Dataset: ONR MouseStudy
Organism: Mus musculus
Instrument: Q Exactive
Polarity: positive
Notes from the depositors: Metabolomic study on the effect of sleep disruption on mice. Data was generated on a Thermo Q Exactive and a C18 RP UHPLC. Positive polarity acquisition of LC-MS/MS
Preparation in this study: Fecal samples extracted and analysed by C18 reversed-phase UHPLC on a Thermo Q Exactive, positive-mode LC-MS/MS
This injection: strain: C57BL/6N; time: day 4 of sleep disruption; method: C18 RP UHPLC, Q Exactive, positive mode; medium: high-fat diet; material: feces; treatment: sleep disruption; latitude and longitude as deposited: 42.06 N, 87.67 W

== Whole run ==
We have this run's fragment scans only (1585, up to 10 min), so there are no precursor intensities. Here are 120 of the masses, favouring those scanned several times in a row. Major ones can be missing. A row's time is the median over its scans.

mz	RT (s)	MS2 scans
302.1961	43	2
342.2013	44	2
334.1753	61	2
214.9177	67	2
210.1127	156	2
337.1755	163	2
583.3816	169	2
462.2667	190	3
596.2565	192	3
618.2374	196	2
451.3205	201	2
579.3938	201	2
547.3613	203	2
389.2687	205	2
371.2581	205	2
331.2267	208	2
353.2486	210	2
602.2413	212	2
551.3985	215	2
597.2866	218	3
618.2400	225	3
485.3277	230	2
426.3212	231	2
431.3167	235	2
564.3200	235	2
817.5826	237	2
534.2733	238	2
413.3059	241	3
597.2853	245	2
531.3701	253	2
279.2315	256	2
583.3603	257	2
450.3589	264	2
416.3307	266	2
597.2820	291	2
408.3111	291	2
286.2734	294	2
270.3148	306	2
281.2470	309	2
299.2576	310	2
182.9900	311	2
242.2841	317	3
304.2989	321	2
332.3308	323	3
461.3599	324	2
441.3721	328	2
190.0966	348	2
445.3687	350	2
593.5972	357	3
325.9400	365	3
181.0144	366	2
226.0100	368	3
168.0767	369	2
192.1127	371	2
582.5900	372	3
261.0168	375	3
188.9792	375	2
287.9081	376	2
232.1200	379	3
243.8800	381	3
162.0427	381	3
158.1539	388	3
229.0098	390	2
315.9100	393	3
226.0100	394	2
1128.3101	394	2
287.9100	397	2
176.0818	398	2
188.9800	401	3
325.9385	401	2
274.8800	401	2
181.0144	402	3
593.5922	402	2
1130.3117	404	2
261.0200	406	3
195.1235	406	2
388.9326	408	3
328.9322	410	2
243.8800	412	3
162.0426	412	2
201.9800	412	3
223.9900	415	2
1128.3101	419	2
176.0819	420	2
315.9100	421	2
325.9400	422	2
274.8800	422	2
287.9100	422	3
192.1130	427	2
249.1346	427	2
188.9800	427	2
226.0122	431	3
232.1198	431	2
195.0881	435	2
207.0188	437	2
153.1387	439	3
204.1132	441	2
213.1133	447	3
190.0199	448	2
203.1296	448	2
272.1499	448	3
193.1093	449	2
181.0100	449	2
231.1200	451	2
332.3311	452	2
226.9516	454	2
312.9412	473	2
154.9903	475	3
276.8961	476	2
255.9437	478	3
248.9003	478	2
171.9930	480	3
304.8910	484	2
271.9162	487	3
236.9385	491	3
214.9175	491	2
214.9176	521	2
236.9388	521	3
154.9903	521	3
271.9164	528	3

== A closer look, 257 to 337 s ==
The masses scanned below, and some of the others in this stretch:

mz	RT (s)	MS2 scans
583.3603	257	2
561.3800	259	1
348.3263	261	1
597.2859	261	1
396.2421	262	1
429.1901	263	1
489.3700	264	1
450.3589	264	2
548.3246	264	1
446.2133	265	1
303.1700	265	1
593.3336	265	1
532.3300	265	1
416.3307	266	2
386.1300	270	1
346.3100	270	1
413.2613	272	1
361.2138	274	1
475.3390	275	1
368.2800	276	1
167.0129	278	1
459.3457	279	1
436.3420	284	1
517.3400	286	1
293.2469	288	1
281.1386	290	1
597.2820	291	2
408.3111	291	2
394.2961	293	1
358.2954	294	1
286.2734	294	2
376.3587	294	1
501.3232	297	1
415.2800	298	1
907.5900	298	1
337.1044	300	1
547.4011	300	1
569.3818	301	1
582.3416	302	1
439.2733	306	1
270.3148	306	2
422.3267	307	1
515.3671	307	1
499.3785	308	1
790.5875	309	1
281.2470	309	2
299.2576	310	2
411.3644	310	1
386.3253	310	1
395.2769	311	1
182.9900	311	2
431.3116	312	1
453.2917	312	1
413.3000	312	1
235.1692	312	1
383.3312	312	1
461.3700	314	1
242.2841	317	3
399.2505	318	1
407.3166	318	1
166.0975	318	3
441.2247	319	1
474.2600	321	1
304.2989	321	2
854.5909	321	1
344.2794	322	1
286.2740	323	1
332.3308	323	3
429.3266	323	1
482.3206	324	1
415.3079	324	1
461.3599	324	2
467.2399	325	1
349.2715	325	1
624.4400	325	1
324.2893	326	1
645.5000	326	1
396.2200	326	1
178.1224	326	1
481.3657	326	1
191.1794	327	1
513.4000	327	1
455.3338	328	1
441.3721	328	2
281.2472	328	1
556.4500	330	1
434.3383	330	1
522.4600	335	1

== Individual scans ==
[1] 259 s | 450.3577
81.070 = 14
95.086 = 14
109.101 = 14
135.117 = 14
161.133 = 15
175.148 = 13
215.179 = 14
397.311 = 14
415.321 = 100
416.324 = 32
C27H48NO4+; most likely C27H44O4 as [M+NH4]+. No structure assigned. Estimated probability 0.81. Class: Steroids and steroid derivatives.
Peak formulas, by exact mass:
415.321: C27H43O3+
397.311: C27H41O2+
215.179: C16H23+
175.148: C13H19+
161.133: C12H17+
135.117: C10H15+
109.101: C8H13+
95.086: C7H11+
81.070: C6H9+

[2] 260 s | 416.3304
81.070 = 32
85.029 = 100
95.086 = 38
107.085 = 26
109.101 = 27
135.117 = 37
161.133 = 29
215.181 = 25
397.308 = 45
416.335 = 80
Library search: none. No formula scored well. By mass alone: 161.133 C12H17+, 135.117 C10H15+, 109.101 C8H13+, 107.085 C8H11+, 95.086 C7H11+, 85.029 C4H5O2+, 81.070 C6H9+.

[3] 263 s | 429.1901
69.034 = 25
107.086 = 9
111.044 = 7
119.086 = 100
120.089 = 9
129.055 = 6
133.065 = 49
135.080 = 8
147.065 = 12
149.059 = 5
Ion formula C24H29O7+; adduct and structure open. Estimated probability 0.94.
Peak formulas, by exact mass:
149.059: C9H9O2+
147.065: C6H11O4+
135.080: C9H11O+
133.065: C9H9O+
129.055: C6H9O3+
119.086: C9H11+
111.044: C6H7O2+
107.086: C8H11+
69.034: C4H5O+

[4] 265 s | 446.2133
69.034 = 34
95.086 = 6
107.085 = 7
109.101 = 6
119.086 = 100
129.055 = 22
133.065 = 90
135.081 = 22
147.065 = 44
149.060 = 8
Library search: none. Formula candidates: C19H32N3O9+, score 0.19. By mass alone: 119.086 C9H11+, 109.101 C8H13+, 107.085 C8H11+, 95.086 C7H11+.

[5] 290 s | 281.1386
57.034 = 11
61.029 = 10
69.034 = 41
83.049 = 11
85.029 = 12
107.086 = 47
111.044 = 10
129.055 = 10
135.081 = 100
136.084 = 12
Ion formula C15H21O5+; adduct and structure open. Estimated probability 1.00.
Peak formulas, by exact mass:
135.081: C9H11O+
129.055: C6H9O3+
111.044: C6H7O2+
107.086: C8H11+
85.029: C4H5O2+
83.049: C5H7O+
69.034: C4H5O+
61.029: C2H5O2+
57.034: C3H5O+
Chance of each structure for C15H22O6 [M+H-H2O]+:
Cc1ccc(C2OC(CO)C(O)C(C(O)CO)O2)cc1C, p=0.27
Cc1ccc(C2OCC(O)C(C(O)C(O)CO)O2)cc1C, p=0.09
Cc1ccc(C2OCC(O)C(C(O)C(O)CO)O2)c(C)c1, p=0.07
not listed, p=0.57

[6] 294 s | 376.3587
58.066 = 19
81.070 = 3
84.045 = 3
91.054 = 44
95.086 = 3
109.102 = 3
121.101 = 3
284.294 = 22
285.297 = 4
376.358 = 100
C25H46NO+; most likely C25H46NO as [M]+. No structure assigned. Estimated probability 0.94. Class: Benzene and substituted derivatives.
Peak formulas, by exact mass:
376.358: C25H46NO+ (precursor)
284.294: C18H38NO+
121.101: C9H13+
109.102: C8H13+
95.086: C7H11+
91.054: C7H7+
84.045: C4H6NO+
81.070: C6H9+
58.066: C3H8N+
Chance of each structure for C25H46NO [M]+:
C[N+](C)(CCCCCCCCCCCCCCCCO)Cc1ccccc1 (in silico), p=0.18
not listed, p=0.82

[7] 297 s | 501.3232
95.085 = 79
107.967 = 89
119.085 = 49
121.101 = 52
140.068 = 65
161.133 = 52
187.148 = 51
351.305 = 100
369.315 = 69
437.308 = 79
C30H45O6+; most likely C30H44O6 as [M+H]+. No structure assigned. Estimated probability 0.84.
Peak formulas, by exact mass:
437.308: C29H41O3+
369.315: C26H41O+
351.305: C26H39+
187.148: C14H19+
161.133: C12H17+
121.101: C9H13+
119.085: C9H11+
95.085: C7H11+

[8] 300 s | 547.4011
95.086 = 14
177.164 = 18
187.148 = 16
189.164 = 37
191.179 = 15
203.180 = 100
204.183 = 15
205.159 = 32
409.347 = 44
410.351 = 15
C33H55O6+; most likely C33H54O6 as [M+H]+. No structure assigned. Estimated probability 0.91. Class: Prenol lipids.
Peak formulas, by exact mass:
409.347: C29H45O+
205.159: C14H21O+
203.180: C15H23+
191.179: C14H23+
189.164: C14H21+
187.148: C14H19+
177.164: C13H21+
95.086: C7H11+
Chance of each structure for C33H54O6 [M+H]+:
CC1(C)CCC2(C(=O)OCC(O)CO)CCC3(C)C(=CCC4C5(C)CC(O)C(O)C(C)(C)C5CCC43C)C2C1 (in silico), p=0.08
CC1CCC2(C(=O)OCC(O)CO)CCC3(C)C(=CCC4C5(C)CC(O)C(O)C(C)(C)C5CCC43C)C2C1C (in silico), p=0.06
not listed, p=0.86

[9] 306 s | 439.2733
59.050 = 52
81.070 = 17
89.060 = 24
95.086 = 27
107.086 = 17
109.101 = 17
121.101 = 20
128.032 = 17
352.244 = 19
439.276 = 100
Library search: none. No formula scored well. By mass alone: 121.101 C9H13+, 109.101 C8H13+, 107.086 C8H11+, 95.086 C7H11+, 89.060 C4H9O2+, 81.070 C6H9+, 59.050 C3H7O+.

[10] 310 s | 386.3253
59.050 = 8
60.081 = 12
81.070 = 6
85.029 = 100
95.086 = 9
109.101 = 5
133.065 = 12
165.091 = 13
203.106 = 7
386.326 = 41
Level 3: CAR 15:0 | C22H43NO4 | [M+H]+. Branching and the place of the chain on the backbone are not determined.
Peak formulas, by exact mass:
386.326: C22H44NO4+ (precursor)
165.091: C10H13O2+
133.065: C9H9O+
109.101: C8H13+
95.086: C7H11+
85.029: C4H5O2+
81.070: C6H9+
60.081: C3H10N+
59.050: C3H7O+

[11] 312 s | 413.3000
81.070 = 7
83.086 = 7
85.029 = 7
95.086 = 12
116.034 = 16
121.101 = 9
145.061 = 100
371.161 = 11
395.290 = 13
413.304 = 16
Formula only (level 4): ion C22H41N2O5+; adduct uncertain.
Peak formulas, by exact mass:
413.304: C22H41N2O5+ (precursor)
395.290: C22H39N2O4+
145.061: C5H9N2O3+
121.101: C9H13+
116.034: C4H6NO3+
95.086: C7H11+
85.029: C4H5O2+
83.086: C6H11+
81.070: C6H9+

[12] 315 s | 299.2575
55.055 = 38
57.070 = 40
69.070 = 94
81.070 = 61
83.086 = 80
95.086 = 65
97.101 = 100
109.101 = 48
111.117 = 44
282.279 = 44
Ion formula C18H35O3+; adduct and structure open. Estimated probability 1.00.
Peak formulas, by exact mass:
111.117: C8H15+
109.101: C8H13+
97.101: C7H13+
95.086: C7H11+
83.086: C6H11+
81.070: C6H9+
69.070: C5H9+
57.070: C4H9+
55.055: C4H7+

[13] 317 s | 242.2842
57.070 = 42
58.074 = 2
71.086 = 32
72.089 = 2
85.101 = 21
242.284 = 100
Ion formula C16H36N+; adduct and structure open. Estimated probability 1.00. Class: Organonitrogen compounds.
Peak formulas, by exact mass:
242.284: C16H36N+ (precursor)
85.101: C6H13+
71.086: C5H11+
57.070: C4H9+

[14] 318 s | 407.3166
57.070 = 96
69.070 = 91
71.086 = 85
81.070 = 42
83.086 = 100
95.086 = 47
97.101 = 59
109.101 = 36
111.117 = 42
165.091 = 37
Tentative composition C25H43O4+. Estimated probability 0.69.
Peak formulas, by exact mass:
165.091: C10H13O2+
111.117: C8H15+
109.101: C8H13+
97.101: C7H13+
95.086: C7H11+
83.086: C6H11+
81.070: C6H9+
71.086: C5H11+
69.070: C5H9+
57.070: C4H9+

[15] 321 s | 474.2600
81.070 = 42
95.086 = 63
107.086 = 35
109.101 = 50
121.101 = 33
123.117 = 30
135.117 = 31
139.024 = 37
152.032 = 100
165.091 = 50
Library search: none. Formula candidates: C23H41NO7P+, score 0.25; C25H36N3O6+, score 0.09. By mass alone: 135.117 C10H15+, 123.117 C9H15+, 121.101 C9H13+, 109.101 C8H13+, 107.086 C8H11+, 95.086 C7H11+, 81.070 C6H9+.

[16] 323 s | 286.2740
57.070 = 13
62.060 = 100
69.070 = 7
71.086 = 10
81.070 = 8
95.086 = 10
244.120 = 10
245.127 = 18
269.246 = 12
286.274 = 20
Level 3: NAE 15:0 | C17H35NO2 | [M+H]+.
Peak formulas, by exact mass:
286.274: C17H36NO2+ (precursor)
269.246: C17H33O2+
95.086: C7H11+
81.070: C6H9+
71.086: C5H11+
69.070: C5H9+
62.060: C2H8NO+
57.070: C4H9+

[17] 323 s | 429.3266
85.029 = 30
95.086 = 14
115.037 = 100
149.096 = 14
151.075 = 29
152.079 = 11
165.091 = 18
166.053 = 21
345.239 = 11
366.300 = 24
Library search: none. No formula scored well. By mass alone: 95.086 C7H11+, 85.029 C4H5O2+.

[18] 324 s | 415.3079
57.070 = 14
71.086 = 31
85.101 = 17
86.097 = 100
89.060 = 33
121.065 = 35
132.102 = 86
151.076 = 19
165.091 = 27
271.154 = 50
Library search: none. No formula scored well. By mass alone: 89.060 C4H9O2+, 86.097 C5H12N+, 85.101 C6H13+, 71.086 C5H11+, 57.070 C4H9+.

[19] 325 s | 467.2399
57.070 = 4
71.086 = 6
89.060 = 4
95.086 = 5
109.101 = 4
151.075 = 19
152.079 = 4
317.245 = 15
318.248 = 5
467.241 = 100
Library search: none. Formula candidates: C23H35N2O8+, score 0.12. By mass alone: 109.101 C8H13+, 95.086 C7H11+, 89.060 C4H9O2+, 71.086 C5H11+, 57.070 C4H9+.

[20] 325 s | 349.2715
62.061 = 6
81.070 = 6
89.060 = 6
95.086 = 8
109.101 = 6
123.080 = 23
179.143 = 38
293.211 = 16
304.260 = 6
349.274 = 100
Tentative composition C22H37O3+. Possibly formed in the source. Estimated probability 0.63.
Peak formulas, by exact mass:
349.274: C22H37O3+ (precursor)
293.211: C18H29O3+
179.143: C12H19O+
123.080: C8H11O+
109.101: C8H13+
95.086: C7H11+
81.070: C6H9+

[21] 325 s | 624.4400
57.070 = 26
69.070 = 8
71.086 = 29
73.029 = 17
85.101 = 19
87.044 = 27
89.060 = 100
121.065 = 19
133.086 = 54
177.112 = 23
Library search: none. No formula scored well. By mass alone: 89.060 C4H9O2+, 87.044 C4H7O2+, 85.101 C6H13+, 73.029 C3H5O2+, 71.086 C5H11+, 69.070 C5H9+, 57.070 C4H9+.

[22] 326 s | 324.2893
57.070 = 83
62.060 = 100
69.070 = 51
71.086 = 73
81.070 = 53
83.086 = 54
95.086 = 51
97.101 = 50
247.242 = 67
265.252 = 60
Level 3: NAE 18:2 | C20H37NO2 | [M+H]+.
Peak formulas, by exact mass:
265.252: C18H33O+
247.242: C18H31+
97.101: C7H13+
95.086: C7H11+
83.086: C6H11+
81.070: C6H9+
71.086: C5H11+
69.070: C5H9+
62.060: C2H8NO+
57.070: C4H9+

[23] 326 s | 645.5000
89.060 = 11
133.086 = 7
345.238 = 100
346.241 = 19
Tentative composition C32H70NO11+. The selected precursor is its M+1 isotope peak.

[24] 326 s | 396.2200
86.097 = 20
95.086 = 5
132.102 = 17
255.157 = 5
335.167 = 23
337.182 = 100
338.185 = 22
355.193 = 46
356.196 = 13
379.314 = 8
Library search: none. Formula candidates: C21H34NO4S+, score 0.61. The first would be C21H33NO4S as [M+H]+. If C21H34NO4S+: fragments: 355.193 C19H31O4S+, 337.182 C19H29O3S+, 335.167 C19H27O3S+, 132.102 C6H14NO2+, 95.086 C7H11+, 86.097 C5H12N+.

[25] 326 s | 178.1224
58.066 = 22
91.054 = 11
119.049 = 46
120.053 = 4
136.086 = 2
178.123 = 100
Ion formula C11H16NO+; adduct and structure open. Estimated probability 1.00. Class: Benzene and substituted derivatives.
Peak formulas, by exact mass:
178.123: C11H16NO+ (precursor)
119.049: C8H7O+
91.054: C7H7+
58.066: C3H8N+
Chance of each structure for C11H16NO [M]+:
(3-formylphenyl)methyl-trimethylazanium, C[N+](C)(C)Cc1cccc(C=O)c1, p=0.34
(2-formylphenyl)methyl-trimethylazanium, C[N+](C)(C)Cc1ccccc1C=O, p=0.27
trimethyl(phenacyl)azanium, C[N+](C)(C)CC(=O)c1ccccc1, p=0.16
(4-formylphenyl)methyl-trimethylazanium, C[N+](C)(C)Cc1ccc(C=O)cc1, p=0.04
not listed, p=0.19

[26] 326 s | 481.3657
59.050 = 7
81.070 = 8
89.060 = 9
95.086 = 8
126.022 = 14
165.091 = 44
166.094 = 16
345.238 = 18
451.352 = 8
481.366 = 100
Tentative composition C30H50NaO3+. Estimated probability 0.54.
Peak formulas, by exact mass:
481.366: C30H50NaO3+ (precursor)
451.352: C29H48NaO2+
165.091: C10H13O2+
95.086: C7H11+
81.070: C6H9+
59.050: C3H7O+

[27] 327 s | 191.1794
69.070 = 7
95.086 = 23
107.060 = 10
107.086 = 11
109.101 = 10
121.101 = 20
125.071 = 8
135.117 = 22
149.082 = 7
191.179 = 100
Ion formula C14H23+; adduct and structure open. Estimated probability 1.00.
Peak formulas, by exact mass:
191.179: C14H23+ (precursor)
135.117: C10H15+
121.101: C9H13+
109.101: C8H13+
107.086: C8H11+
95.086: C7H11+
69.070: C5H9+

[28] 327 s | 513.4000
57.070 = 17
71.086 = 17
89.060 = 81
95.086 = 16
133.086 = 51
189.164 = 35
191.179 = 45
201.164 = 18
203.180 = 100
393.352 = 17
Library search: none. No formula scored well. By mass alone: 95.086 C7H11+, 89.060 C4H9O2+, 71.086 C5H11+, 57.070 C4H9+.

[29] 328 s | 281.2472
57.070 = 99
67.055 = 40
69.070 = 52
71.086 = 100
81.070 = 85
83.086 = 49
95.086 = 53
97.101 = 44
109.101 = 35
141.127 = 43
Ion formula C18H33O2+; adduct and structure open. Estimated probability 1.00. Class: Fatty Acyls.
Peak formulas, by exact mass:
141.127: C9H17O+
109.101: C8H13+
97.101: C7H13+
95.086: C7H11+
83.086: C6H11+
81.070: C6H9+
71.086: C5H11+
69.070: C5H9+
67.055: C5H7+
57.070: C4H9+

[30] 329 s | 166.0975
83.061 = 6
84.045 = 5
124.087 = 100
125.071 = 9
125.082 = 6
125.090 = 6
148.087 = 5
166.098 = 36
Ion formula C8H12N3O+; adduct and structure open. Estimated probability 0.99.
Peak formulas, by exact mass:
166.098: C8H12N3O+ (precursor)
148.087: C8H10N3+
125.071: C6H9N2O+
124.087: C6H10N3+
84.045: C4H6NO+
83.061: C4H7N2+

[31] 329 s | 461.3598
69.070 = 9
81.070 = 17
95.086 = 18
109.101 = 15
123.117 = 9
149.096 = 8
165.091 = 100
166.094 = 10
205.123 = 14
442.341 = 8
Tentatively 13'-carboxy-alpha-tocopherol, Cc1c(C)c2c(c(C)c1O)CCC(C)(CCCC(C)CCCC(C)CCCC(C)C(=O)O)O2 or a related isomer (C29H48O4, [M+H]+). Estimated probability 0.53. Class: Prenol lipids.
Peak formulas, by exact mass:
205.123: C13H17O2+
165.091: C10H13O2+
149.096: C10H13O+
123.117: C9H15+
109.101: C8H13+
95.086: C7H11+
81.070: C6H9+
69.070: C5H9+

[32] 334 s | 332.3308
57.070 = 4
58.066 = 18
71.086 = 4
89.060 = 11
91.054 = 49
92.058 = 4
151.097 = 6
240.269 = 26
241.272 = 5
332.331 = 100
Benzyl-dimethyl-tetradecylammonium, CCCCCCCCCCCCCC[N+](C)(C)Cc1ccccc1 or a close isomer (C23H42N, [M]+). Estimated probability 0.95. Class: Benzene and substituted derivatives.
Peak formulas, by exact mass:
332.331: C23H42N+ (precursor)
240.269: C16H34N+
91.054: C7H7+
71.086: C5H11+
58.066: C3H8N+
57.070: C4H9+

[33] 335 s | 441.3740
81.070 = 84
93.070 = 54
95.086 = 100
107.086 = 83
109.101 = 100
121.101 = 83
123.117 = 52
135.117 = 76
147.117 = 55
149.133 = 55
[M+H]+ of 22-Hydoxy-2-hopen-1-one (C30H48O2); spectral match. C1CC2C3(C)CCC(C(C)(C)O)C3CCC2(C)C2(C)CCC3C(C)(C)C=CC(=O)C3(C)C12.
Peak formulas, by exact mass:
149.133: C11H17+
147.117: C11H15+
135.117: C10H15+
123.117: C9H15+
121.101: C9H13+
109.101: C8H13+
107.086: C8H11+
95.086: C7H11+
93.070: C7H9+
81.070: C6H9+

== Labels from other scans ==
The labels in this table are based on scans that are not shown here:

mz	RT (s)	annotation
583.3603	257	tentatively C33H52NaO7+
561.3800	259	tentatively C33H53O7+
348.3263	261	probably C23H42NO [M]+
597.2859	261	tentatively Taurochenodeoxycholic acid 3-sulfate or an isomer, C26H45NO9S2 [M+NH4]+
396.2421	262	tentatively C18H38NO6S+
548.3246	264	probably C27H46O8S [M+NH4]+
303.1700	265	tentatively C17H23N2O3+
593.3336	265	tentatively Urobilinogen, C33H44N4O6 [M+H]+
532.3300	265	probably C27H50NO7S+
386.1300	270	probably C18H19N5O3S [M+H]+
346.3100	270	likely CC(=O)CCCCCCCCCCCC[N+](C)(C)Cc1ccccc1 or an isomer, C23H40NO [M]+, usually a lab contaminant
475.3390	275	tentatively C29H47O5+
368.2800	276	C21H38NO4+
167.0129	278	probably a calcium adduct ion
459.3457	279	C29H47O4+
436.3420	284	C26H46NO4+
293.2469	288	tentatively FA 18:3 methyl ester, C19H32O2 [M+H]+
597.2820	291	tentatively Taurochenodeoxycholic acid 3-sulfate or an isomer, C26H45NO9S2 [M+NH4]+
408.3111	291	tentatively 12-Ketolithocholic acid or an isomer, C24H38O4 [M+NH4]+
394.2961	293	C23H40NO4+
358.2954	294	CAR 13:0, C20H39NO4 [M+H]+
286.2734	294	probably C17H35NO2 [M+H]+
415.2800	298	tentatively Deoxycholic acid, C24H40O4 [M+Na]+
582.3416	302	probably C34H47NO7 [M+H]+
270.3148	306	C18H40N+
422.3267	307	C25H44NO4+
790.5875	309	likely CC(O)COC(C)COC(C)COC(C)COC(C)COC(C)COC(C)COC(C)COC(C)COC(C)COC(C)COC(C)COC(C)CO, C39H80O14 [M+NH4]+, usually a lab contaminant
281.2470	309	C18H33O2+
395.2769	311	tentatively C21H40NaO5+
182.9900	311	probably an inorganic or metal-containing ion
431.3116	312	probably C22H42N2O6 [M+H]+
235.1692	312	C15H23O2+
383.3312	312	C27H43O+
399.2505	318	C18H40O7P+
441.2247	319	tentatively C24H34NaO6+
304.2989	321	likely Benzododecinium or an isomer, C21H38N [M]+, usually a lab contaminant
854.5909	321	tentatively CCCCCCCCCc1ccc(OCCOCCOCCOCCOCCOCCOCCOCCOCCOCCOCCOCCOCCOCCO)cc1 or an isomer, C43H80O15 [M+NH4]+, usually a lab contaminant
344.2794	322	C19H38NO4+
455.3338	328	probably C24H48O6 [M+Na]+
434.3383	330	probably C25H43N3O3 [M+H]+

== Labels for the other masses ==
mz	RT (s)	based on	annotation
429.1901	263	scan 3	C24H29O7+
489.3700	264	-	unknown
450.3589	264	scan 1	probably C27H44O4 [M+NH4]+
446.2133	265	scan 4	unknown
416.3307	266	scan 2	unknown
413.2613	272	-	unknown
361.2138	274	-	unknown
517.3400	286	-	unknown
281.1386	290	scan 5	C15H21O5+
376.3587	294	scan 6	probably C25H46NO [M]+
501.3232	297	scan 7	probably C30H44O6 [M+H]+
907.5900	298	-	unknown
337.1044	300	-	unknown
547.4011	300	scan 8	probably C33H54O6 [M+H]+
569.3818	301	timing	probably [M+Na]+ of the molecule that gives 547.4011 (C33H54O6)
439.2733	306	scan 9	unknown
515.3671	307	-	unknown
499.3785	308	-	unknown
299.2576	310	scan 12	C18H35O3+
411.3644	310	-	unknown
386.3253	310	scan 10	CAR 15:0, C22H43NO4 [M+H]+
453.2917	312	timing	probably [M+Na]+ of the molecule that gives 431.3116 (C22H42N2O6)
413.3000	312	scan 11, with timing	probably [M+H-H2O]+ of the molecule that gives 431.3116 (C22H42N2O6)
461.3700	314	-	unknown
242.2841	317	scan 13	C16H36N+
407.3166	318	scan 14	tentatively C25H43O4+
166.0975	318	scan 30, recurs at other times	C8H12N3O+ (perhaps background, or a peak's tail)
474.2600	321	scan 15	unknown
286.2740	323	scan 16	NAE 15:0, C17H35NO2 [M+H]+
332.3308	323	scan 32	Benzyl-dimethyl-tetradecylammonium or an isomer, C23H42N [M]+, usually a lab contaminant
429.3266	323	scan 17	unknown
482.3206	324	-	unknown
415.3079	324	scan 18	unknown
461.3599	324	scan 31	tentatively 13'-carboxy-alpha-tocopherol or an isomer, C29H48O4 [M+H]+
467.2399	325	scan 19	unknown
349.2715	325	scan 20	tentatively C22H37O3+
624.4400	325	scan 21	unknown
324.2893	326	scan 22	NAE 18:2, C20H37NO2 [M+H]+
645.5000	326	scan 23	perhaps an isotope peak of C32H70NO11+
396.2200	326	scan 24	unknown
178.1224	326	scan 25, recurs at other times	C11H16NO+ (perhaps background, or a peak's tail)
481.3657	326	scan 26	tentatively C30H50NaO3+
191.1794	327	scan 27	C14H23+
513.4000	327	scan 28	unknown
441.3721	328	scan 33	putatively 22-Hydoxy-2-hopen-1-one, C30H48O2 [M+H]+
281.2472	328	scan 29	C18H33O2+
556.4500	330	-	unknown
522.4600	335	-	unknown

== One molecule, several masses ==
- At 300 s, 2 masses probably come from one molecule, C33H54O6: 547.4011 [M+H]+ and 569.3818 [M+Na]+.
- At 312 s, 3 masses probably come from one molecule, C22H42N2O6: 431.3116 [M+H]+, 453.2917 [M+Na]+ and 413.3000 [M+H-H2O]+.